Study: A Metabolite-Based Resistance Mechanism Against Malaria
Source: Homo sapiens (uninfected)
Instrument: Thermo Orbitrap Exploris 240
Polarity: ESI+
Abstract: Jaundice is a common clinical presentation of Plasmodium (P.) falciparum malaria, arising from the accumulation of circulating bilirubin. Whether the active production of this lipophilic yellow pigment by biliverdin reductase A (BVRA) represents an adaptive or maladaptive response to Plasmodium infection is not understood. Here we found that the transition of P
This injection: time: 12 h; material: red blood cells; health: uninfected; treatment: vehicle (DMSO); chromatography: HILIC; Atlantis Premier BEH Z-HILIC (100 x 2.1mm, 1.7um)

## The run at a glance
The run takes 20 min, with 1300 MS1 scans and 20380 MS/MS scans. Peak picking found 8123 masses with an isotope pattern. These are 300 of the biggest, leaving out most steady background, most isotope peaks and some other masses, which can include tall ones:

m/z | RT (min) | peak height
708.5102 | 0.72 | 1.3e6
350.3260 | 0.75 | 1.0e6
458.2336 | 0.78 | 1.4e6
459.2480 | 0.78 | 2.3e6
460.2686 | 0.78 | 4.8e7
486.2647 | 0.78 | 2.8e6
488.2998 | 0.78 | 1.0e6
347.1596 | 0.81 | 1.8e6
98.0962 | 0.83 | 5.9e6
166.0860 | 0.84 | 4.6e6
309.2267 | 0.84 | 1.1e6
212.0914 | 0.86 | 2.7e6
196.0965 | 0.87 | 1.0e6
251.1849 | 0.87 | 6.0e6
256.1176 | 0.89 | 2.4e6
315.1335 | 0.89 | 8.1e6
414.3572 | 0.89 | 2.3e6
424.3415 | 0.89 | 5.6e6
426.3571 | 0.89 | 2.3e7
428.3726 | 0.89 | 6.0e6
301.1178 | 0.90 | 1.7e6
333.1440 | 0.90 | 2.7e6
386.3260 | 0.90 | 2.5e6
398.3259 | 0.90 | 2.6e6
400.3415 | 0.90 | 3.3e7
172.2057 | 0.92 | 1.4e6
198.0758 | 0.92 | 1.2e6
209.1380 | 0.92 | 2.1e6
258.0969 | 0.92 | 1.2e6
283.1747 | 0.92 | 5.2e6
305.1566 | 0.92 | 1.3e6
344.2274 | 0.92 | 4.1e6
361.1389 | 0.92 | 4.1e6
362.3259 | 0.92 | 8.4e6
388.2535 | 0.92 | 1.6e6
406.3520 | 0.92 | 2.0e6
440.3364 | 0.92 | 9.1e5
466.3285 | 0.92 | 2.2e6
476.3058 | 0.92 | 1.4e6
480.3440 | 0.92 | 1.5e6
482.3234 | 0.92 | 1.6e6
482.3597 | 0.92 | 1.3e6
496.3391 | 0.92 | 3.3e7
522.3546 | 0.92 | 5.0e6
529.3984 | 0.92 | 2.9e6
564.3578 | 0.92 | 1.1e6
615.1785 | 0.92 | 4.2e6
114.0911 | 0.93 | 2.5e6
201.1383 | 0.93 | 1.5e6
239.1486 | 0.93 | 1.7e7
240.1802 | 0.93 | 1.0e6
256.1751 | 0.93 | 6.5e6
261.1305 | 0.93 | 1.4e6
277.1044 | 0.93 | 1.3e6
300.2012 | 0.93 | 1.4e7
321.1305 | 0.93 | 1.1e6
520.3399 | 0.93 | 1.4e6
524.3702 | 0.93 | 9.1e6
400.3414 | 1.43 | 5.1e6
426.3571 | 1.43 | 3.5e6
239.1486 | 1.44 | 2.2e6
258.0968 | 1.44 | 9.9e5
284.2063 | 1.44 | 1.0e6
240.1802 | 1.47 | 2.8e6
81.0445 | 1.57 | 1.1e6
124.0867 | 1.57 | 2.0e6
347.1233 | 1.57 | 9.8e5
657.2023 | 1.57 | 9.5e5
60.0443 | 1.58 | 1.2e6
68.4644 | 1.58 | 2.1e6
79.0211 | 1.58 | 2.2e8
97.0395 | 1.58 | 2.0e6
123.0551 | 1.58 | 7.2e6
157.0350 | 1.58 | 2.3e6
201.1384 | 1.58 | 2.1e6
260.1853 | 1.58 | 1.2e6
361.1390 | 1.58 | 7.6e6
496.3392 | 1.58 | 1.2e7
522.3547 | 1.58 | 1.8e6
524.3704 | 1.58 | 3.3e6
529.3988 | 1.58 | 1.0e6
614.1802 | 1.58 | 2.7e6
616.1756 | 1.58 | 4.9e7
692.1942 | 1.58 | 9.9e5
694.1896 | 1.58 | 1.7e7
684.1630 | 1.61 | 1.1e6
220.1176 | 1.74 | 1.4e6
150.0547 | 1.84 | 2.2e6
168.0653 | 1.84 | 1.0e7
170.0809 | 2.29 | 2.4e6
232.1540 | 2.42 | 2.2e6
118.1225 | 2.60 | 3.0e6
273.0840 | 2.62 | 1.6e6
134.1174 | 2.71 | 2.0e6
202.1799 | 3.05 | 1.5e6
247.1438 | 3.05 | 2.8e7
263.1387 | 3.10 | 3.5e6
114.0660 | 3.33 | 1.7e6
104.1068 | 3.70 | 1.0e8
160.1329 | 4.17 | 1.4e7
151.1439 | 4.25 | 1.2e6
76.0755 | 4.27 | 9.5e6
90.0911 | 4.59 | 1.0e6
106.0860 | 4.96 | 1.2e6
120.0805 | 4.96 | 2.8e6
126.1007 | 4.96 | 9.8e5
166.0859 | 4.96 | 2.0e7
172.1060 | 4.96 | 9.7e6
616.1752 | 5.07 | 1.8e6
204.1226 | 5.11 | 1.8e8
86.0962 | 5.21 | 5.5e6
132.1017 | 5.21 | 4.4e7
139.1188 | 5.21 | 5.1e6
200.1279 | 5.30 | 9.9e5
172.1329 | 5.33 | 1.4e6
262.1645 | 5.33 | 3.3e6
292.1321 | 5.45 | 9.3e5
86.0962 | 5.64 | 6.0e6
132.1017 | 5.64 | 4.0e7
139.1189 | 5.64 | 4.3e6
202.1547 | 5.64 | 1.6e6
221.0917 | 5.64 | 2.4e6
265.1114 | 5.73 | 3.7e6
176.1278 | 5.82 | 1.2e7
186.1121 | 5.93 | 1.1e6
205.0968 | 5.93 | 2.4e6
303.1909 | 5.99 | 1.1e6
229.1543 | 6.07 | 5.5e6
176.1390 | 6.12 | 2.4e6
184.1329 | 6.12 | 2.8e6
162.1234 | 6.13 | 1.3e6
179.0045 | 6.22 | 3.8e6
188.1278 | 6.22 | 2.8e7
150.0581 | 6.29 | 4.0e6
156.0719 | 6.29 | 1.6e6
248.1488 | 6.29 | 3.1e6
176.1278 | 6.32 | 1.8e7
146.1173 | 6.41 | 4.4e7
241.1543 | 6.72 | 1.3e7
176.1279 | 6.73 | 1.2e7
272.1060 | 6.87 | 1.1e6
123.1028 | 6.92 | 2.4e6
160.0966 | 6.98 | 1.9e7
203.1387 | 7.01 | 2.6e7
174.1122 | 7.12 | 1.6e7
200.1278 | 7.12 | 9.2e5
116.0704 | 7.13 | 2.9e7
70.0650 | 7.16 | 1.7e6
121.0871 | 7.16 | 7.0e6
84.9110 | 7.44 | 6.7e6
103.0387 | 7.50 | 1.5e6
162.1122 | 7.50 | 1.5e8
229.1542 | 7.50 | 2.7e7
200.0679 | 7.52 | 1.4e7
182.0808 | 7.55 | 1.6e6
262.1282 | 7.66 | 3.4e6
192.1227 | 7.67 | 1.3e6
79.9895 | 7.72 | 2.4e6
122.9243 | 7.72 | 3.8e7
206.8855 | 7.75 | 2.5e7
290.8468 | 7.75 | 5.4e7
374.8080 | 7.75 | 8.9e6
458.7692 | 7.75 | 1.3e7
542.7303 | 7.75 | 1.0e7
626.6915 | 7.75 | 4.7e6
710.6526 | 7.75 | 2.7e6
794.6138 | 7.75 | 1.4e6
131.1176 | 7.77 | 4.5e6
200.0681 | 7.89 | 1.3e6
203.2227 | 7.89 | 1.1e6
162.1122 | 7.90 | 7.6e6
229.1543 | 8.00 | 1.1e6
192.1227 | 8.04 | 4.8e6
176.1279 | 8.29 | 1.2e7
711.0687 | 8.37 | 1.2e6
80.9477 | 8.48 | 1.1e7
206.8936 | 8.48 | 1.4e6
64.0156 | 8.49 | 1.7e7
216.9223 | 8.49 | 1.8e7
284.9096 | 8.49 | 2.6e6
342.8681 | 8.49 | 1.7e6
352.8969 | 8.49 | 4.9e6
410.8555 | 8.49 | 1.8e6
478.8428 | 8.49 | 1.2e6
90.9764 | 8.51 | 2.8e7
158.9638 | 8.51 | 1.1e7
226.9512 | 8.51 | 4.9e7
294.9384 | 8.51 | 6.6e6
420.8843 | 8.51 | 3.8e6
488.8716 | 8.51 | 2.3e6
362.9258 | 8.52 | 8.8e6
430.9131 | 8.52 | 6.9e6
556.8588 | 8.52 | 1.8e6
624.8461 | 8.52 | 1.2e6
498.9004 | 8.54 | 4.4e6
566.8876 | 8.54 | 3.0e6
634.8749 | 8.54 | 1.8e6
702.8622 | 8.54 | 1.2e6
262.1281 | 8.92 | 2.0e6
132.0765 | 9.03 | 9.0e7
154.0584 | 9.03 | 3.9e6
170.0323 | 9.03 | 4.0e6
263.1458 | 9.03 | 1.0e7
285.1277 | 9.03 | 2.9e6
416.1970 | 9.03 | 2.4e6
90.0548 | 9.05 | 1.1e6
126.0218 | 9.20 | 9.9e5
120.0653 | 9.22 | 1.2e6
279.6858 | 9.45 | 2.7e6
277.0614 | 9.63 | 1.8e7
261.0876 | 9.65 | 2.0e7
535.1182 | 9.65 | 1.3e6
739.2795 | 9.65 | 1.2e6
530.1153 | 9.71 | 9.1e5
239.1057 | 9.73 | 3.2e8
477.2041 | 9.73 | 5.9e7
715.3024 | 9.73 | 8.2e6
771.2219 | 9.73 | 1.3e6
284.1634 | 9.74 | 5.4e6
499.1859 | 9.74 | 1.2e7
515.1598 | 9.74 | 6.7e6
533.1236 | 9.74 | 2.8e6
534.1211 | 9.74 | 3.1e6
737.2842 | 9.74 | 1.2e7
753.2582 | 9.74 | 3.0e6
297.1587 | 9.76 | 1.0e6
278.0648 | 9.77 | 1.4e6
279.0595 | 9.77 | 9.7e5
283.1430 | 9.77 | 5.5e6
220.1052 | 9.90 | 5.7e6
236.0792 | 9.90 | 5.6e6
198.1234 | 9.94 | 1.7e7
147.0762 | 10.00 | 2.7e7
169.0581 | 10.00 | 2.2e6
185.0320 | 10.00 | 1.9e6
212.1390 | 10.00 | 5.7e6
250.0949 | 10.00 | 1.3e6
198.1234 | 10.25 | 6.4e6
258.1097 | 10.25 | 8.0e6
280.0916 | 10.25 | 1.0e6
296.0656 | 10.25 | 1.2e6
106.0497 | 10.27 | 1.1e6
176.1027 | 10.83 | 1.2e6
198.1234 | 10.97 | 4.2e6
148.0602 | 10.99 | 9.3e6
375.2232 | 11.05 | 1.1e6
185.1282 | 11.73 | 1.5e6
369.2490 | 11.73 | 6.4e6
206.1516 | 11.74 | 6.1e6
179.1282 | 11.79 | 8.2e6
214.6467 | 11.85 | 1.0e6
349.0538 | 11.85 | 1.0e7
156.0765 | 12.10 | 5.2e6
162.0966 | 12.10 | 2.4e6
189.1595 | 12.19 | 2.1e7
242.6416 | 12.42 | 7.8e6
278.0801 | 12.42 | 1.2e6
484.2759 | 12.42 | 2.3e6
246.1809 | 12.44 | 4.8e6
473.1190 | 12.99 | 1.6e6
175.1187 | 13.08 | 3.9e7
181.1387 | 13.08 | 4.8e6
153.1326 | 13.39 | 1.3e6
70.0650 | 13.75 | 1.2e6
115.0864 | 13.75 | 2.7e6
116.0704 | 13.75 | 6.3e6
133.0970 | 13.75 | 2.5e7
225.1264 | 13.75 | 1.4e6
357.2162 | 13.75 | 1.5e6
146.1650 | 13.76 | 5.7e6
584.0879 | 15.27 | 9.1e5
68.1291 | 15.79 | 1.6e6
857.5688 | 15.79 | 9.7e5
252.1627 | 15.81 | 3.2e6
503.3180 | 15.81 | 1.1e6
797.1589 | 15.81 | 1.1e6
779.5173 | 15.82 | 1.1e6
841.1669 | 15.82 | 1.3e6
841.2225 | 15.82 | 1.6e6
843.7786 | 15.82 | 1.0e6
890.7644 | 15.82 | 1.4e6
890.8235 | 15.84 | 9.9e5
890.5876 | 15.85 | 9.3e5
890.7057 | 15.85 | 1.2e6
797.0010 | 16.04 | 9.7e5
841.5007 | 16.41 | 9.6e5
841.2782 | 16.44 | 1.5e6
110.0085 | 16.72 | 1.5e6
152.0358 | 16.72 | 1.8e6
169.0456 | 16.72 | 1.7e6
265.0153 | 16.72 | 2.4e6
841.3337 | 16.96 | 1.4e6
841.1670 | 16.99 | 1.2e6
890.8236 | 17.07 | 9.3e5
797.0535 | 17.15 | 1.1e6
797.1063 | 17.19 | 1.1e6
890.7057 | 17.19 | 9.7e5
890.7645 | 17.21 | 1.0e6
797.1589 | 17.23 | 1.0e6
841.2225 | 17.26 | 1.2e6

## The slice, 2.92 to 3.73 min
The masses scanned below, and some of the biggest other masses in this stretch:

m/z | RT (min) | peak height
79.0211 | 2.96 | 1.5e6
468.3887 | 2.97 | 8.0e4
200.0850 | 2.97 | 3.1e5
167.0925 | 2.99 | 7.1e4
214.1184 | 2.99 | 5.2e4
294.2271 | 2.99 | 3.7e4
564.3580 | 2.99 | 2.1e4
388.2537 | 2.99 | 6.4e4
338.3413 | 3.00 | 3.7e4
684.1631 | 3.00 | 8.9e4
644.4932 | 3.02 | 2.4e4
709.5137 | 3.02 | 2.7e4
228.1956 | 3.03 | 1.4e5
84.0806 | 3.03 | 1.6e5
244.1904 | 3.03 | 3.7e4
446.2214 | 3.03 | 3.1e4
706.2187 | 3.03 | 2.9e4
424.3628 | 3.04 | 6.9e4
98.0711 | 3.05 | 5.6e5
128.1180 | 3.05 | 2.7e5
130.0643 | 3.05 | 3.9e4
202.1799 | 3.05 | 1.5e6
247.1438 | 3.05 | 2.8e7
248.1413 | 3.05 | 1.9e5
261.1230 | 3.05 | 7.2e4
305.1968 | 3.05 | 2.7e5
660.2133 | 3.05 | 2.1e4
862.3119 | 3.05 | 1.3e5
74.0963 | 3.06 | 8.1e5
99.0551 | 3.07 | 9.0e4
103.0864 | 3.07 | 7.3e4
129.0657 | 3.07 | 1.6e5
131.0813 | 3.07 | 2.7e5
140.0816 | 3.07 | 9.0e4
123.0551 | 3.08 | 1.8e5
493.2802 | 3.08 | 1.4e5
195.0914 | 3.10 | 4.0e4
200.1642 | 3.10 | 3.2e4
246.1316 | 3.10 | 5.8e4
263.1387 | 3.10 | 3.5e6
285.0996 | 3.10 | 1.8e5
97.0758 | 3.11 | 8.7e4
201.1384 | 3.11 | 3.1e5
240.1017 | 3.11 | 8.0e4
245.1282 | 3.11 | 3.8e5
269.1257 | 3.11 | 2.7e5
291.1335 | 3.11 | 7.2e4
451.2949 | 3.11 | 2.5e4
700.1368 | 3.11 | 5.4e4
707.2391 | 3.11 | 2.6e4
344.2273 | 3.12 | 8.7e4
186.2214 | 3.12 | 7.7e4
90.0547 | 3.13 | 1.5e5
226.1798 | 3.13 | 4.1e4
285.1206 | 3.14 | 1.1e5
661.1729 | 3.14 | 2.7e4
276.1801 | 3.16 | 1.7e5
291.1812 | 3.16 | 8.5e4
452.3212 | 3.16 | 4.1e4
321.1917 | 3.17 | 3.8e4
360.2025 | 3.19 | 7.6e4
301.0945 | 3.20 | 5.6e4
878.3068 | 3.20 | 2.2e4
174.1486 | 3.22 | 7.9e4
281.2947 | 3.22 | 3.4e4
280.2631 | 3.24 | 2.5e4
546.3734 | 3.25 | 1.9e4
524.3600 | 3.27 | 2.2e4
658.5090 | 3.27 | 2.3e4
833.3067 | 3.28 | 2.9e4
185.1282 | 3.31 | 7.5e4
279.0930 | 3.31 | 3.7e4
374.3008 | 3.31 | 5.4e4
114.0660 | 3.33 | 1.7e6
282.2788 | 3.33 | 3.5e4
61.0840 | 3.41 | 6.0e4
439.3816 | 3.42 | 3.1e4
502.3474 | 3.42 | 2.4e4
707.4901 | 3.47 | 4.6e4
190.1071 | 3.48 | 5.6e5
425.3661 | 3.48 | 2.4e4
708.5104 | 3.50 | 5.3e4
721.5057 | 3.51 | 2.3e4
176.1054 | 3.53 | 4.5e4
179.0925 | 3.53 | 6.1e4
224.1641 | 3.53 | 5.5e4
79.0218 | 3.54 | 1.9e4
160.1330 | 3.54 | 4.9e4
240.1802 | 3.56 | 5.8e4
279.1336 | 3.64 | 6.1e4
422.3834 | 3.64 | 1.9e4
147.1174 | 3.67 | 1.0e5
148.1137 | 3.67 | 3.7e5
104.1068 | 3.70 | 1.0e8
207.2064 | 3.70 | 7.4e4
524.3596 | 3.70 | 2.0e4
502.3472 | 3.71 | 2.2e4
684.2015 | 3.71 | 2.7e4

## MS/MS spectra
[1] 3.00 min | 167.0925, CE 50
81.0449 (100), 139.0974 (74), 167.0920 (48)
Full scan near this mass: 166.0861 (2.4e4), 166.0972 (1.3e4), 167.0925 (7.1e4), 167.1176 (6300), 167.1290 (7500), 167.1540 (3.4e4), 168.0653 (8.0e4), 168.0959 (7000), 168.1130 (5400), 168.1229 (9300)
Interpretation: C7H11N4O+; most likely C7H10N4O as [M+H]+. No structure assigned.
Ranked candidates for C7H10N4O [M+H]+: 4-amino-5-formamidomethyl-2-methylpyrimidine, Cc1ncc(CNC=O)c(N)n1 0.49 | not listed 0.51
Peaks: 81.0449 C4H5N2+ | 139.0974 C6H11N4+ | 167.0920 precursor

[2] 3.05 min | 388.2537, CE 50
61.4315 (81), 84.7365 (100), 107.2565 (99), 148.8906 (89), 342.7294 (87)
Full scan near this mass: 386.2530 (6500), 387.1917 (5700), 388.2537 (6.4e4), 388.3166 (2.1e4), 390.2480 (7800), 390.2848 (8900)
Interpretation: Ion formula probably C16H38NO9+. A better scan would help confirm this. Some main peaks are unassigned, so the spectrum may be mixed.

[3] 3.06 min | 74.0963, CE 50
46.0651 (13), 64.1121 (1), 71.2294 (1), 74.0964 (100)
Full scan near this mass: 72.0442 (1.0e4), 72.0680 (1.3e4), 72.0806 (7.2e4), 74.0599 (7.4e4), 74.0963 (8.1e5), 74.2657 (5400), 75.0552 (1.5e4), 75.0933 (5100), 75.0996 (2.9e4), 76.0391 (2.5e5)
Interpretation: The ion is C4H12N+. Class: Organonitrogen compounds. A better scan would help confirm this.
Peaks: 46.0651 C2H8N+ | 74.0964 precursor

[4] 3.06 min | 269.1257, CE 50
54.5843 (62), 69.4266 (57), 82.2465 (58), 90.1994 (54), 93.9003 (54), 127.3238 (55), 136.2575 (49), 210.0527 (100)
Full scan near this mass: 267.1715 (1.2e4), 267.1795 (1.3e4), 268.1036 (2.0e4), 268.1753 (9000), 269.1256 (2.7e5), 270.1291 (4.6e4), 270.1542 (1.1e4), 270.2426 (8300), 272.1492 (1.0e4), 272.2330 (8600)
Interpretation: The ion is C14H18N2NaO2+. A better scan would help confirm this. Some main peaks are unassigned, so the spectrum may be mixed.

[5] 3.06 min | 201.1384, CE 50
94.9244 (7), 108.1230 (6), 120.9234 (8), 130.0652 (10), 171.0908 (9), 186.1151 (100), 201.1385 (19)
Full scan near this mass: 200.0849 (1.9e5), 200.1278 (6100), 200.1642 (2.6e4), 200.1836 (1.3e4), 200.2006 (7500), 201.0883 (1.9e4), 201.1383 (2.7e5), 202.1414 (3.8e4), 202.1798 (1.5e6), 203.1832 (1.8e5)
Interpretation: C13H17N2+; most likely C13H16N2 as [M+H]+. No structure assigned.
Peaks: 130.0652 C9H8N+ | 171.0908 C11H11N2+ | 186.1151 C12H14N2+• | 201.1385 precursor

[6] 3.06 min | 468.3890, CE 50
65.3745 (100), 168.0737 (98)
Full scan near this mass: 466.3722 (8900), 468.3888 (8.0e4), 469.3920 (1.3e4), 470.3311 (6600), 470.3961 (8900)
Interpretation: The ion is C24H54NO7+. A better scan would help confirm this. Some main peaks are unassigned, so the spectrum may be mixed.

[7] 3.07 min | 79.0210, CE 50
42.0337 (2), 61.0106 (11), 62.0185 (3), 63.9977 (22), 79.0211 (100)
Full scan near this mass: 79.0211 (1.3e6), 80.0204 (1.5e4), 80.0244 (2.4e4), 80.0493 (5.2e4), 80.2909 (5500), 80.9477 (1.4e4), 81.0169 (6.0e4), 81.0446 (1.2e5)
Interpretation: [M+H]+ of C2H6OS: Dimethyl sulfoxide, C[S+](C)[O-].
Ranked candidates for C2H6OS [M+H]+: Dimethyl sulfoxide, C[S+](C)[O-] 0.90 | not listed 0.10
Peaks: 61.0106 C2H5S+ | 79.0211 precursor

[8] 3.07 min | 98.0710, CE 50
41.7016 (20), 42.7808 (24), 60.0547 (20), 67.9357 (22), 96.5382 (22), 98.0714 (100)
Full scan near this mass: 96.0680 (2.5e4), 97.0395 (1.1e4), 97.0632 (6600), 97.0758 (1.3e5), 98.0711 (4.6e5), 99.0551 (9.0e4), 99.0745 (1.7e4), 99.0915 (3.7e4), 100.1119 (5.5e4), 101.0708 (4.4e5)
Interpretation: The ion is C4H8N3+. A better scan would help confirm this.

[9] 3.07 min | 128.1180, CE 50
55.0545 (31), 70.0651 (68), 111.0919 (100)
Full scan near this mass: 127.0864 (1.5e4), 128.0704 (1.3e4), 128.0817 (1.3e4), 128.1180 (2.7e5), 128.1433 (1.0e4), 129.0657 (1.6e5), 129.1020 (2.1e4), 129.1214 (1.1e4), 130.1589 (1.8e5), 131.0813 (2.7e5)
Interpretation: C6H14N3+; most likely C6H13N3 as [M+H]+. No structure assigned.
Peaks: 55.0545 C4H7+ | 70.0651 C4H8N+ | 111.0919 C6H11N2+

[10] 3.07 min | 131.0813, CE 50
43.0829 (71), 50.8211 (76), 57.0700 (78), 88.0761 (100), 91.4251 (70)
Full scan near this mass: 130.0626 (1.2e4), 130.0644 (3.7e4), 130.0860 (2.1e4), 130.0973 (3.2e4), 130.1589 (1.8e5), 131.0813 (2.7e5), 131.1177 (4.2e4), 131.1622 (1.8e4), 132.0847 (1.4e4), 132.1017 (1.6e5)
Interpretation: C5H11N2O2+; most likely C5H10N2O2 as [M+H]+. No structure assigned.

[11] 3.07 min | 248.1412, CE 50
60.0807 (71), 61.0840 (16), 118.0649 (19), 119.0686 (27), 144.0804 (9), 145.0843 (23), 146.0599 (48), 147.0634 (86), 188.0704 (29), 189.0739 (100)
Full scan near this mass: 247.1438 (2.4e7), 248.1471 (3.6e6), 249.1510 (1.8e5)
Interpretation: Unassigned. The spectrum may be mixed.

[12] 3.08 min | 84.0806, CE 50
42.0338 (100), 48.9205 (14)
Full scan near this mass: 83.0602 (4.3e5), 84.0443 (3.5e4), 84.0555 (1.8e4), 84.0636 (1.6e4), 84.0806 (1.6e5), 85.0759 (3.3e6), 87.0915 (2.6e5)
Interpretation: C5H10N+; most likely C5H9N as [M+H]+. No structure assigned. A better scan would help confirm this.
Ranked candidates for C5H9N [M+H]+: Pentanenitrile, CCCCC#N 0.13 | Isovaleronitrile, CC(C)CC#N 0.04 | not listed 0.83
Peaks: 42.0338 C2H4N+

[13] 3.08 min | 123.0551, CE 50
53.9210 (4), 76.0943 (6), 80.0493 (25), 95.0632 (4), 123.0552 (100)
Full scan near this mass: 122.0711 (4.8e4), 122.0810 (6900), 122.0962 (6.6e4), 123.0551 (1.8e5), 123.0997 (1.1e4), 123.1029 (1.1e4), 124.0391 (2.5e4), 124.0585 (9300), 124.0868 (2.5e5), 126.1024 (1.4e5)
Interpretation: [M+H]+ of C6H6N2O; a weak lead is Isonicotinamide, NC(=O)c1ccncc1 or something close to it.
Ranked candidates for C6H6N2O [M+H]+: Isonicotinamide, NC(=O)c1ccncc1 0.49 | Nicotinamide, NC(=O)c1cccnc1 0.21 | not listed 0.30
Peaks: 80.0493 C5H6N+ | 123.0552 precursor

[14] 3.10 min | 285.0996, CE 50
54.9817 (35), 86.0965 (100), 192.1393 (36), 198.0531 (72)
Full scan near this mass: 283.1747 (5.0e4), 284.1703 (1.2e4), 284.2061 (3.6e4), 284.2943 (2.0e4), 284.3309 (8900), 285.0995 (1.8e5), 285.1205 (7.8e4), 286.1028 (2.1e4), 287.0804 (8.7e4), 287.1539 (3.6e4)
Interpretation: Comes out with scan 4, and the two masses fit one molecule, C14H18N2O2, as [M+Na]+ there and [M+K]+ here. So this ion is probably C14H18KN2O2+.
Peaks: 86.0965 C5H12N+

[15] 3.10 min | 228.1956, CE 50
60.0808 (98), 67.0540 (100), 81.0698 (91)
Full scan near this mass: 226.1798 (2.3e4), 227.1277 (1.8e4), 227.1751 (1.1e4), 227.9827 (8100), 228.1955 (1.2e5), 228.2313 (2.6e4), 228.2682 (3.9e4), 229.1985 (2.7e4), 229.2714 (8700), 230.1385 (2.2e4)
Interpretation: C13H26NO2+; most likely C13H25NO2 as [M+H]+. No structure assigned.
Peaks: 60.0808 C3H10N+ | 67.0540 C5H7+ | 81.0698 C6H9+

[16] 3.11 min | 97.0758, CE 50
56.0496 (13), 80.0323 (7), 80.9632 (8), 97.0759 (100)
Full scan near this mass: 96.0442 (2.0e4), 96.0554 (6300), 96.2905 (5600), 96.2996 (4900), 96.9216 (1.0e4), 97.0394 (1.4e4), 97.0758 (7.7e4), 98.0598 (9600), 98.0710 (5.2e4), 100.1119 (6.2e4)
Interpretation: The ion is C5H9N2+.

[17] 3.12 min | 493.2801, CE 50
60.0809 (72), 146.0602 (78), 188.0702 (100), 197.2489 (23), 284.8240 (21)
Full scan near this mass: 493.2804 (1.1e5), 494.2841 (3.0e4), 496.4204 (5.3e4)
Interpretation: The ion is C28H37N4O4+. A better scan would help confirm this.
Peaks: 60.0809 C3H10N+ | 146.0602 C9H8NO+ | 188.0702 C11H10NO2+

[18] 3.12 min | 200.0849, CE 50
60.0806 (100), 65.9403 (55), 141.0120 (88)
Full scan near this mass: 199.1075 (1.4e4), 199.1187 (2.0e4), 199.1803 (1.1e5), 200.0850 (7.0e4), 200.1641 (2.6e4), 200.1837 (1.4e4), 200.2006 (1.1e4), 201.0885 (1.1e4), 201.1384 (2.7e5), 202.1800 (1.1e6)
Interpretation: Ion formula probably C8H14N3OS+.
Peaks: 60.0806 C3H10N+ | 141.0120 C5H5N2OS+

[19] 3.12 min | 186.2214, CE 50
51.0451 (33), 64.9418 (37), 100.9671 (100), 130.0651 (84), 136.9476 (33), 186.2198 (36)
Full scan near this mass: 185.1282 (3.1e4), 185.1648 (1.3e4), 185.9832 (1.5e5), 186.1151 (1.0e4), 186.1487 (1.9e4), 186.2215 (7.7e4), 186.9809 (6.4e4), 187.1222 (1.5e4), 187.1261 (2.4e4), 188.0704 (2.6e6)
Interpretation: Ion formula probably C12H28N+. Some main peaks are unassigned, so the spectrum may be mixed. The spectrum may be mixed.

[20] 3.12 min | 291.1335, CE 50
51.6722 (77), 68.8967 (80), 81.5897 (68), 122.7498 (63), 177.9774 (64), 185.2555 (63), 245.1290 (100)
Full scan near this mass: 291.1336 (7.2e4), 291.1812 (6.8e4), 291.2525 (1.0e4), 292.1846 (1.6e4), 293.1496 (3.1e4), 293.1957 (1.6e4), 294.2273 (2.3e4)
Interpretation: Ion formula probably C15H19N2O4+. Some main peaks are unassigned, so the spectrum may be mixed. The spectrum may be mixed.

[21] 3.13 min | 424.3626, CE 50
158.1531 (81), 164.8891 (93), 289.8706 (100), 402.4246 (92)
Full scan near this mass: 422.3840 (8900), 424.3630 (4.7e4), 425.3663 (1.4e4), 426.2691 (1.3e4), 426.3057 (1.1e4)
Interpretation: Ion formula probably C22H50NO6+. A better scan would help confirm this. Some main peaks are unassigned, so the spectrum may be mixed.

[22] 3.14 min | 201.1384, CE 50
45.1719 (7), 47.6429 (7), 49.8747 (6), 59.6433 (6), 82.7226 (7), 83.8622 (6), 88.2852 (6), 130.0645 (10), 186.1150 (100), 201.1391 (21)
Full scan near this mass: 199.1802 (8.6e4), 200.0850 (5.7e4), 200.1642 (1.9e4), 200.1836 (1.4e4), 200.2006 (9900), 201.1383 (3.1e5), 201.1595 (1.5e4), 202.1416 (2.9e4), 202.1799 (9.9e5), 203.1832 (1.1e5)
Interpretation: C13H17N2+; most likely C13H16N2 as [M+H]+. No structure assigned.
Peaks: 130.0645 C9H8N+ | 186.1150 C12H14N2+• | 201.1391 precursor

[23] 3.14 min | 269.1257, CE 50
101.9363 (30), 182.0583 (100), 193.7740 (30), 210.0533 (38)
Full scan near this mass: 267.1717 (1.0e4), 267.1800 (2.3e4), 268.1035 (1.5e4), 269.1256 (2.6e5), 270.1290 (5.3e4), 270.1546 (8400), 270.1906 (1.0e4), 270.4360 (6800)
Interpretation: Likely Hypaphorine, C[N+](C)(C)C(Cc1c[nH]c2ccccc12)C(=O)O (C14H18N2O2, [M+Na]+). A better scan would help confirm this.
Ranked candidates: Hypaphorine, C[N+](C)(C)C(Cc1c[nH]c2ccccc12)C(=O)O as [M+Na]+ 0.76 | 3-(1H-indol-3-yl)-2-(propylamino)propanoic acid, CCCNC(Cc1c[nH]c2ccccc12)C(=O)O as [M+Na]+ 0.05 | not listed 0.19
Peaks: 182.0583 C10H9NNaO+ | 210.0533 C11H9NNaO2+

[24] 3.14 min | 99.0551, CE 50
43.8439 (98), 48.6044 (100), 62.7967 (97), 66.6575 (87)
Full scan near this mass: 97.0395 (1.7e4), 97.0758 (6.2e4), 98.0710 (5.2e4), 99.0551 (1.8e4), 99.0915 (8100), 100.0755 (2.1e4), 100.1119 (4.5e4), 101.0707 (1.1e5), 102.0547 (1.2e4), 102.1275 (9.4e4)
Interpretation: Ion formula probably C4H7N2O+. This ion alone may not settle the call. Some main peaks are unassigned, so the spectrum may be mixed.

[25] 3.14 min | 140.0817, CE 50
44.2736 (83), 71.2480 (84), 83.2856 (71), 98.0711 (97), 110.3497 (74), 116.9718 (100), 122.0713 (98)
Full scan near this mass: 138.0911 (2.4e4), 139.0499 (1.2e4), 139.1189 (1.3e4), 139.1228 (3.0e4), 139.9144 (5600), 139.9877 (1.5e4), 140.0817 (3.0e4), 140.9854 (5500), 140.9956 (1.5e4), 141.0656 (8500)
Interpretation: C6H10N3O+; most likely C6H9N3O as [M+H]+. No structure assigned. Some main peaks are unassigned, so the spectrum may be mixed.

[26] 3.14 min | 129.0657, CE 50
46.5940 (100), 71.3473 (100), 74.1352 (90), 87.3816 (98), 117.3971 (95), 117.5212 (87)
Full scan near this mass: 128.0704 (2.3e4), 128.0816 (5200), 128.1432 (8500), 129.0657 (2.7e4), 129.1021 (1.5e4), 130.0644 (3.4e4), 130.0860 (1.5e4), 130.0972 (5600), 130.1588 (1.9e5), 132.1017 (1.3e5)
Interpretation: The ion is C5H9N2O2+. A better scan would help confirm this. Some main peaks are unassigned, so the spectrum may be mixed.

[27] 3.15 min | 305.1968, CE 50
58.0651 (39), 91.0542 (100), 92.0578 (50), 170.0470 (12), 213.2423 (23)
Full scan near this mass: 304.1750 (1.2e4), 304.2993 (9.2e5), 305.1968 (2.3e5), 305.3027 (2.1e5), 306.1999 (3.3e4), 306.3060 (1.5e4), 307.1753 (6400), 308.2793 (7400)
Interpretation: Ion formula probably C16H25N4O2+.
Peaks: 58.0651 C3H8N+ | 91.0542 C7H7+

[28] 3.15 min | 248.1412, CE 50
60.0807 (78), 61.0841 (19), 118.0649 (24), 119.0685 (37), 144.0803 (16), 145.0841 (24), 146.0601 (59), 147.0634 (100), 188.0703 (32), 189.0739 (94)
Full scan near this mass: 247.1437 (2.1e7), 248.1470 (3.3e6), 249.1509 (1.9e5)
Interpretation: No annotation. The spectrum may be mixed.

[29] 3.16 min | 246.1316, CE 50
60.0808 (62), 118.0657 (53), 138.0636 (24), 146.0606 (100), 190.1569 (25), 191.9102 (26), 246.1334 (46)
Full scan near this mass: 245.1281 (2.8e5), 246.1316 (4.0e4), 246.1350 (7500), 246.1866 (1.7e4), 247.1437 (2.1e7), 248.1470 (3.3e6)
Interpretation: The ion is C14H17N2O2+. The selected precursor is its M+1 isotope peak.

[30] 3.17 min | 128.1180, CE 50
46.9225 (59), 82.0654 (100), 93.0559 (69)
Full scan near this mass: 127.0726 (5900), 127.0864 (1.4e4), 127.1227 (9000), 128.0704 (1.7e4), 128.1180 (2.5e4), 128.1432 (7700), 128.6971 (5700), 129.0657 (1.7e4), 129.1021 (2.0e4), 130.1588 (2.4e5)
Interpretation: The ion is C6H14N3+. The spectrum may be mixed.

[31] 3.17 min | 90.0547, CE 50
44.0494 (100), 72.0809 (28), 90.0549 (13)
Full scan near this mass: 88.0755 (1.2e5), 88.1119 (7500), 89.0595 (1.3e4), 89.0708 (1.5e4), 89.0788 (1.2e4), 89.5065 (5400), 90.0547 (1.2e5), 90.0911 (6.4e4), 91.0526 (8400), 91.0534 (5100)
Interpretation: Tentatively Alanine, CC(N)C(=O)O (C3H7NO2, [M+H]+). Class: Carboxylic acids and derivatives.
Ranked candidates for C3H7NO2 [M+H]+: Alanine, CC(N)C(=O)O 0.51 | Sarcosine, CNCC(=O)O 0.13 | not listed 0.36
Peaks: 44.0494 C2H6N+ | 90.0549 precursor

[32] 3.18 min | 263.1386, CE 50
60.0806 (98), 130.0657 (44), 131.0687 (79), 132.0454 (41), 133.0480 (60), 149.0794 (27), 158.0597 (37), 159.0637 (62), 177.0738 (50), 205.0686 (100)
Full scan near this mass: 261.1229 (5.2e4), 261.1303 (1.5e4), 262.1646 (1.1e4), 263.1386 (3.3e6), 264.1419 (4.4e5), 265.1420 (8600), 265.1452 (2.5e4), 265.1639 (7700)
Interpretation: Ion formula probably C14H19N2O3+. Some main peaks are unassigned, so the spectrum may be mixed.

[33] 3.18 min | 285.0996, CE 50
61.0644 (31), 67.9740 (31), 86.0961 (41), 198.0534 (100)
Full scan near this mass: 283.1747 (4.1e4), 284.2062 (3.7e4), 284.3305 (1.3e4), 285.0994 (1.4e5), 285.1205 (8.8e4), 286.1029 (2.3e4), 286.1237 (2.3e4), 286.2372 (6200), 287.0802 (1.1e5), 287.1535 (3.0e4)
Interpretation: Elutes with scan 23, and the two masses fit one molecule, C14H18N2O2, as [M+Na]+ there and [M+K]+ here. So this ion is probably C14H18KN2O2+.

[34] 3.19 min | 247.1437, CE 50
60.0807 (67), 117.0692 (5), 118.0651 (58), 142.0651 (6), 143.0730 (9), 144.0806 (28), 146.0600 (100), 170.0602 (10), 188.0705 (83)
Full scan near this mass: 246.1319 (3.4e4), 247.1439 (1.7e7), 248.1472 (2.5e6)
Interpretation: Comes out with scan 23, and together they fit one molecule, C14H18N2O2, as [M+Na]+ there and [M+H]+ here. Hypaphorine, C14H18N2O2, [M+H]+, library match (level 2). SMILES C[N+](C)(C)C(Cc1c[nH]c2ccccc12)C(=O)[O-].
Peaks: 60.0807 C3H10N+ protonated trimethylamine | 117.0692 C9H9+ | 118.0651 C8H8N+ | 142.0651 C10H8N+ | 144.0806 C10H10N+ | 146.0600 C9H8NO+ | 170.0602 C11H8NO+ | 188.0705 C11H10NO2+

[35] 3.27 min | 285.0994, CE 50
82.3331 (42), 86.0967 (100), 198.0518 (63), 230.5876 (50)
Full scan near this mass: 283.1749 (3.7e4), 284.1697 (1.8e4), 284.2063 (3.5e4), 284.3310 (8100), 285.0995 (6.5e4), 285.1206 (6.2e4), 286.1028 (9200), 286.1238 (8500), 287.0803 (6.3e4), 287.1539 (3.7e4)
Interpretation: Appears at about the same time as scan 23, and together they fit one molecule, C14H18N2O2, as [M+Na]+ there and [M+K]+ here. That would make the ion C14H18KN2O2+.

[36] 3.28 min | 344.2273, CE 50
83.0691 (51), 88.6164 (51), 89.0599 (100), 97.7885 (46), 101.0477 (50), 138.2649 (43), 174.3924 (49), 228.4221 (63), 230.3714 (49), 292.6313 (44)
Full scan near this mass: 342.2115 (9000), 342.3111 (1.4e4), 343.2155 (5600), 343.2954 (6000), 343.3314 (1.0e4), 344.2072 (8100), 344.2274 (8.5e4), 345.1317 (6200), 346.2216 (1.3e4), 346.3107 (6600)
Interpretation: Ion formula probably C14H34NO8+. Some main peaks are unassigned, so the spectrum may be mixed.

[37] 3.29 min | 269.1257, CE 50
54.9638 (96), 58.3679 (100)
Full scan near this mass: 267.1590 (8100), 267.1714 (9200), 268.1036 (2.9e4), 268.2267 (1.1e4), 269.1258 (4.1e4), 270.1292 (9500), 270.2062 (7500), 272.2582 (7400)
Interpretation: The ion is C14H18N2NaO2+. A better scan would help confirm this. Some main peaks are unassigned, so the spectrum may be mixed.

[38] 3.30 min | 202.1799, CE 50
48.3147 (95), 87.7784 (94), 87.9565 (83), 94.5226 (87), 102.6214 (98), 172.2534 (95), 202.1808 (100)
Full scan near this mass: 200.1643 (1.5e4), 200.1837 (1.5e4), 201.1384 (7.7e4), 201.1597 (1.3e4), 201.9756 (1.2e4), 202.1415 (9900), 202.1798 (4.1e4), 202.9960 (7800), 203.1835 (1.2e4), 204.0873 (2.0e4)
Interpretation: The ion is C11H24NO2+. A better scan would help confirm this. Some main peaks are unassigned, so the spectrum may be mixed.

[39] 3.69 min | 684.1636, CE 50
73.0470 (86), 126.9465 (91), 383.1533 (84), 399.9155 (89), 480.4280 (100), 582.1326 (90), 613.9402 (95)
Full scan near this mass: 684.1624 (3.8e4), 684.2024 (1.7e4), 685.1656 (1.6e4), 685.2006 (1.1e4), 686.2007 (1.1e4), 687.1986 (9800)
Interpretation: Likely siloxane background ion. A better scan would help confirm this.

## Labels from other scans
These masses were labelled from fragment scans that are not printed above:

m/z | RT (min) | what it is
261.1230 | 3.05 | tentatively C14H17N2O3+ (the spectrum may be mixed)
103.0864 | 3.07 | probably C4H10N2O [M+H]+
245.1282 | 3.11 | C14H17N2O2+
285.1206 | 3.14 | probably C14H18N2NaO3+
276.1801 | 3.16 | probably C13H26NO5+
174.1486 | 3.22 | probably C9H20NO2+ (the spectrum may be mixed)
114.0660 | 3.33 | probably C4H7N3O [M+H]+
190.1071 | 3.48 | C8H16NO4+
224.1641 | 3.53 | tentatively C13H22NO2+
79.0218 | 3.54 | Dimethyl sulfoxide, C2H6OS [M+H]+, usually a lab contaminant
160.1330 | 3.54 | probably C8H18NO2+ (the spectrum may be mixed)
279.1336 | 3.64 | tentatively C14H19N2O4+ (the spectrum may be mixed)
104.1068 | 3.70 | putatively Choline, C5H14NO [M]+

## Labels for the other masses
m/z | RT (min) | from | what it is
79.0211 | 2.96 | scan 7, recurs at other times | Dimethyl sulfoxide, C2H6OS [M+H]+, usually a lab contaminant (perhaps background, or a peak's tail)
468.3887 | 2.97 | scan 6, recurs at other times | probably C24H54NO7+ (the spectrum may be mixed) (perhaps background, or a peak's tail)
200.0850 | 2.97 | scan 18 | tentatively C8H14N3OS+
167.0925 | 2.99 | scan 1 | probably C7H10N4O [M+H]+
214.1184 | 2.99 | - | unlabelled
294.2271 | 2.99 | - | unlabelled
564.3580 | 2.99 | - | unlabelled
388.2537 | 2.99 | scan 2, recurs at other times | tentatively C16H38NO9+ (the spectrum may be mixed) (perhaps background, or a peak's tail)
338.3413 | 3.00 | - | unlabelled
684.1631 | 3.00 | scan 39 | probably a siloxane background ion
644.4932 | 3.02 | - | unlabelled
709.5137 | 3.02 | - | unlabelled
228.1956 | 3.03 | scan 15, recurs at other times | probably C13H25NO2 [M+H]+ (perhaps background, or a peak's tail)
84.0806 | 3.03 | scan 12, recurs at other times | probably C5H9N [M+H]+ (perhaps background, or a peak's tail)
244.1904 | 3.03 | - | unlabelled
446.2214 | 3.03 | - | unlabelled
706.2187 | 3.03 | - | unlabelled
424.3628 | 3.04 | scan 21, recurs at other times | tentatively C22H50NO6+ (the spectrum may be mixed) (perhaps background, or a peak's tail)
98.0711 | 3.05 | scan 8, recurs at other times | probably C4H8N3+ (perhaps background, or a peak's tail)
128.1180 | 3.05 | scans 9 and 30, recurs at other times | probably C6H13N3 [M+H]+ (perhaps background, or a peak's tail)
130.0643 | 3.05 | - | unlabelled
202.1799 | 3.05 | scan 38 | probably C11H24NO2+ (the spectrum may be mixed)
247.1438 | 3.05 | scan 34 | putatively Hypaphorine, C14H18N2O2 [M+H]+
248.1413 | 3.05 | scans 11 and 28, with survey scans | probably an isotope peak of 247.1438
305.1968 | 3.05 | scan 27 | tentatively C16H25N4O2+
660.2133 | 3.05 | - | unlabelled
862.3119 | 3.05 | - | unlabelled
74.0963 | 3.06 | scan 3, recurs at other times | probably C4H12N+ (perhaps background, or a peak's tail)
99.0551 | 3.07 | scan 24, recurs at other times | tentatively C4H7N2O+ (the spectrum may be mixed) (perhaps background, or a peak's tail)
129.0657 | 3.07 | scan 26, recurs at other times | probably C5H9N2O2+ (the spectrum may be mixed) (perhaps background, or a peak's tail)
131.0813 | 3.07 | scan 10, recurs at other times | probably C5H10N2O2 [M+H]+ (perhaps background, or a peak's tail)
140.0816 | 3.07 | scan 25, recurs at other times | probably C6H9N3O [M+H]+ (the spectrum may be mixed) (perhaps background, or a peak's tail)
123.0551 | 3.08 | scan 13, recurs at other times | tentatively Isonicotinamide or an isomer, C6H6N2O [M+H]+ (perhaps background, or a peak's tail)
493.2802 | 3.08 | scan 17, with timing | probably [2M+H]+ of the molecule that gives 247.1438 (putatively Hypaphorine)
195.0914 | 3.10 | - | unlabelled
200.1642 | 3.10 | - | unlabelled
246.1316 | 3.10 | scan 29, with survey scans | probably an isotope peak of 245.1282
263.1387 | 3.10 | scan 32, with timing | probably [M+H]+ of the molecule that gives 285.1206 (C14H18N2O3)
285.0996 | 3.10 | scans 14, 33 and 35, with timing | probably [M+K]+ of the molecule that gives 247.1438 (putatively Hypaphorine)
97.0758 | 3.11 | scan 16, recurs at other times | probably C5H9N2+ (perhaps background, or a peak's tail)
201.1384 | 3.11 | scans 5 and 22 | probably C13H16N2 [M+H]+
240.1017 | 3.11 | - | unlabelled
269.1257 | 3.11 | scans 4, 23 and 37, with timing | probably [M+Na]+ of the molecule that gives 247.1438 (putatively Hypaphorine)
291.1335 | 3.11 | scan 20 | tentatively C15H19N2O4+ (the spectrum may be mixed)
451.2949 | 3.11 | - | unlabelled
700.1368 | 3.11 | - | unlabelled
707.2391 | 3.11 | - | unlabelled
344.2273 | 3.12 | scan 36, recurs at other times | tentatively C14H34NO8+ (the spectrum may be mixed) (perhaps background, or a peak's tail)
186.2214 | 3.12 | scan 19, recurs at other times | tentatively C12H28N+ (the spectrum may be mixed) (perhaps background, or a peak's tail)
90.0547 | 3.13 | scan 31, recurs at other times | tentatively Alanine, C3H7NO2 [M+H]+ (perhaps background, or a peak's tail)
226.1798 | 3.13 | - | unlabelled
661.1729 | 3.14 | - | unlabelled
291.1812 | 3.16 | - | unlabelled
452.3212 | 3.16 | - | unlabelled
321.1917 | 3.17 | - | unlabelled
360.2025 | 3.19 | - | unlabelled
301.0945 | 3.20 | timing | probably [M+K]+ of the molecule that gives 285.1206 (C14H18N2O3)
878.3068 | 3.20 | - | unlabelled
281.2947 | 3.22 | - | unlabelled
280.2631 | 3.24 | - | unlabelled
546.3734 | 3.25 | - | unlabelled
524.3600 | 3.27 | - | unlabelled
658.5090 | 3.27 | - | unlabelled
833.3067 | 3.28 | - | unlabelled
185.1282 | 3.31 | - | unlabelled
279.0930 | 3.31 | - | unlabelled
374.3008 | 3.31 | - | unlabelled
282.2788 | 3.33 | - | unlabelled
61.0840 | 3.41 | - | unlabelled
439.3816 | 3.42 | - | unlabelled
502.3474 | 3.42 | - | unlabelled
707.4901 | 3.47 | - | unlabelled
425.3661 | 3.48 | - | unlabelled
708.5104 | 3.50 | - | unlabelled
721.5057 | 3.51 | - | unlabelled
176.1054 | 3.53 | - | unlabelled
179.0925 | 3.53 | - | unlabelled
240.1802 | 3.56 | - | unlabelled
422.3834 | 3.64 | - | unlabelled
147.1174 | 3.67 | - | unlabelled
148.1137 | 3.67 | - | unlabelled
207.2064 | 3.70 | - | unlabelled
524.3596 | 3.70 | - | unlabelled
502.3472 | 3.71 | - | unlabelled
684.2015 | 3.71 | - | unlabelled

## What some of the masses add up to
- At 3.05 min, 4 masses probably come from one molecule, putatively Hypaphorine (C14H18N2O2): 247.1438 [M+H]+, 269.1257 [M+Na]+, 285.0996 [M+K]+ and 493.2802 [2M+H]+.
- At 3.14 min, 3 masses probably come from one molecule, C14H18N2O3: 285.1206 [M+Na]+, 263.1387 [M+H]+ and 301.0945 [M+K]+.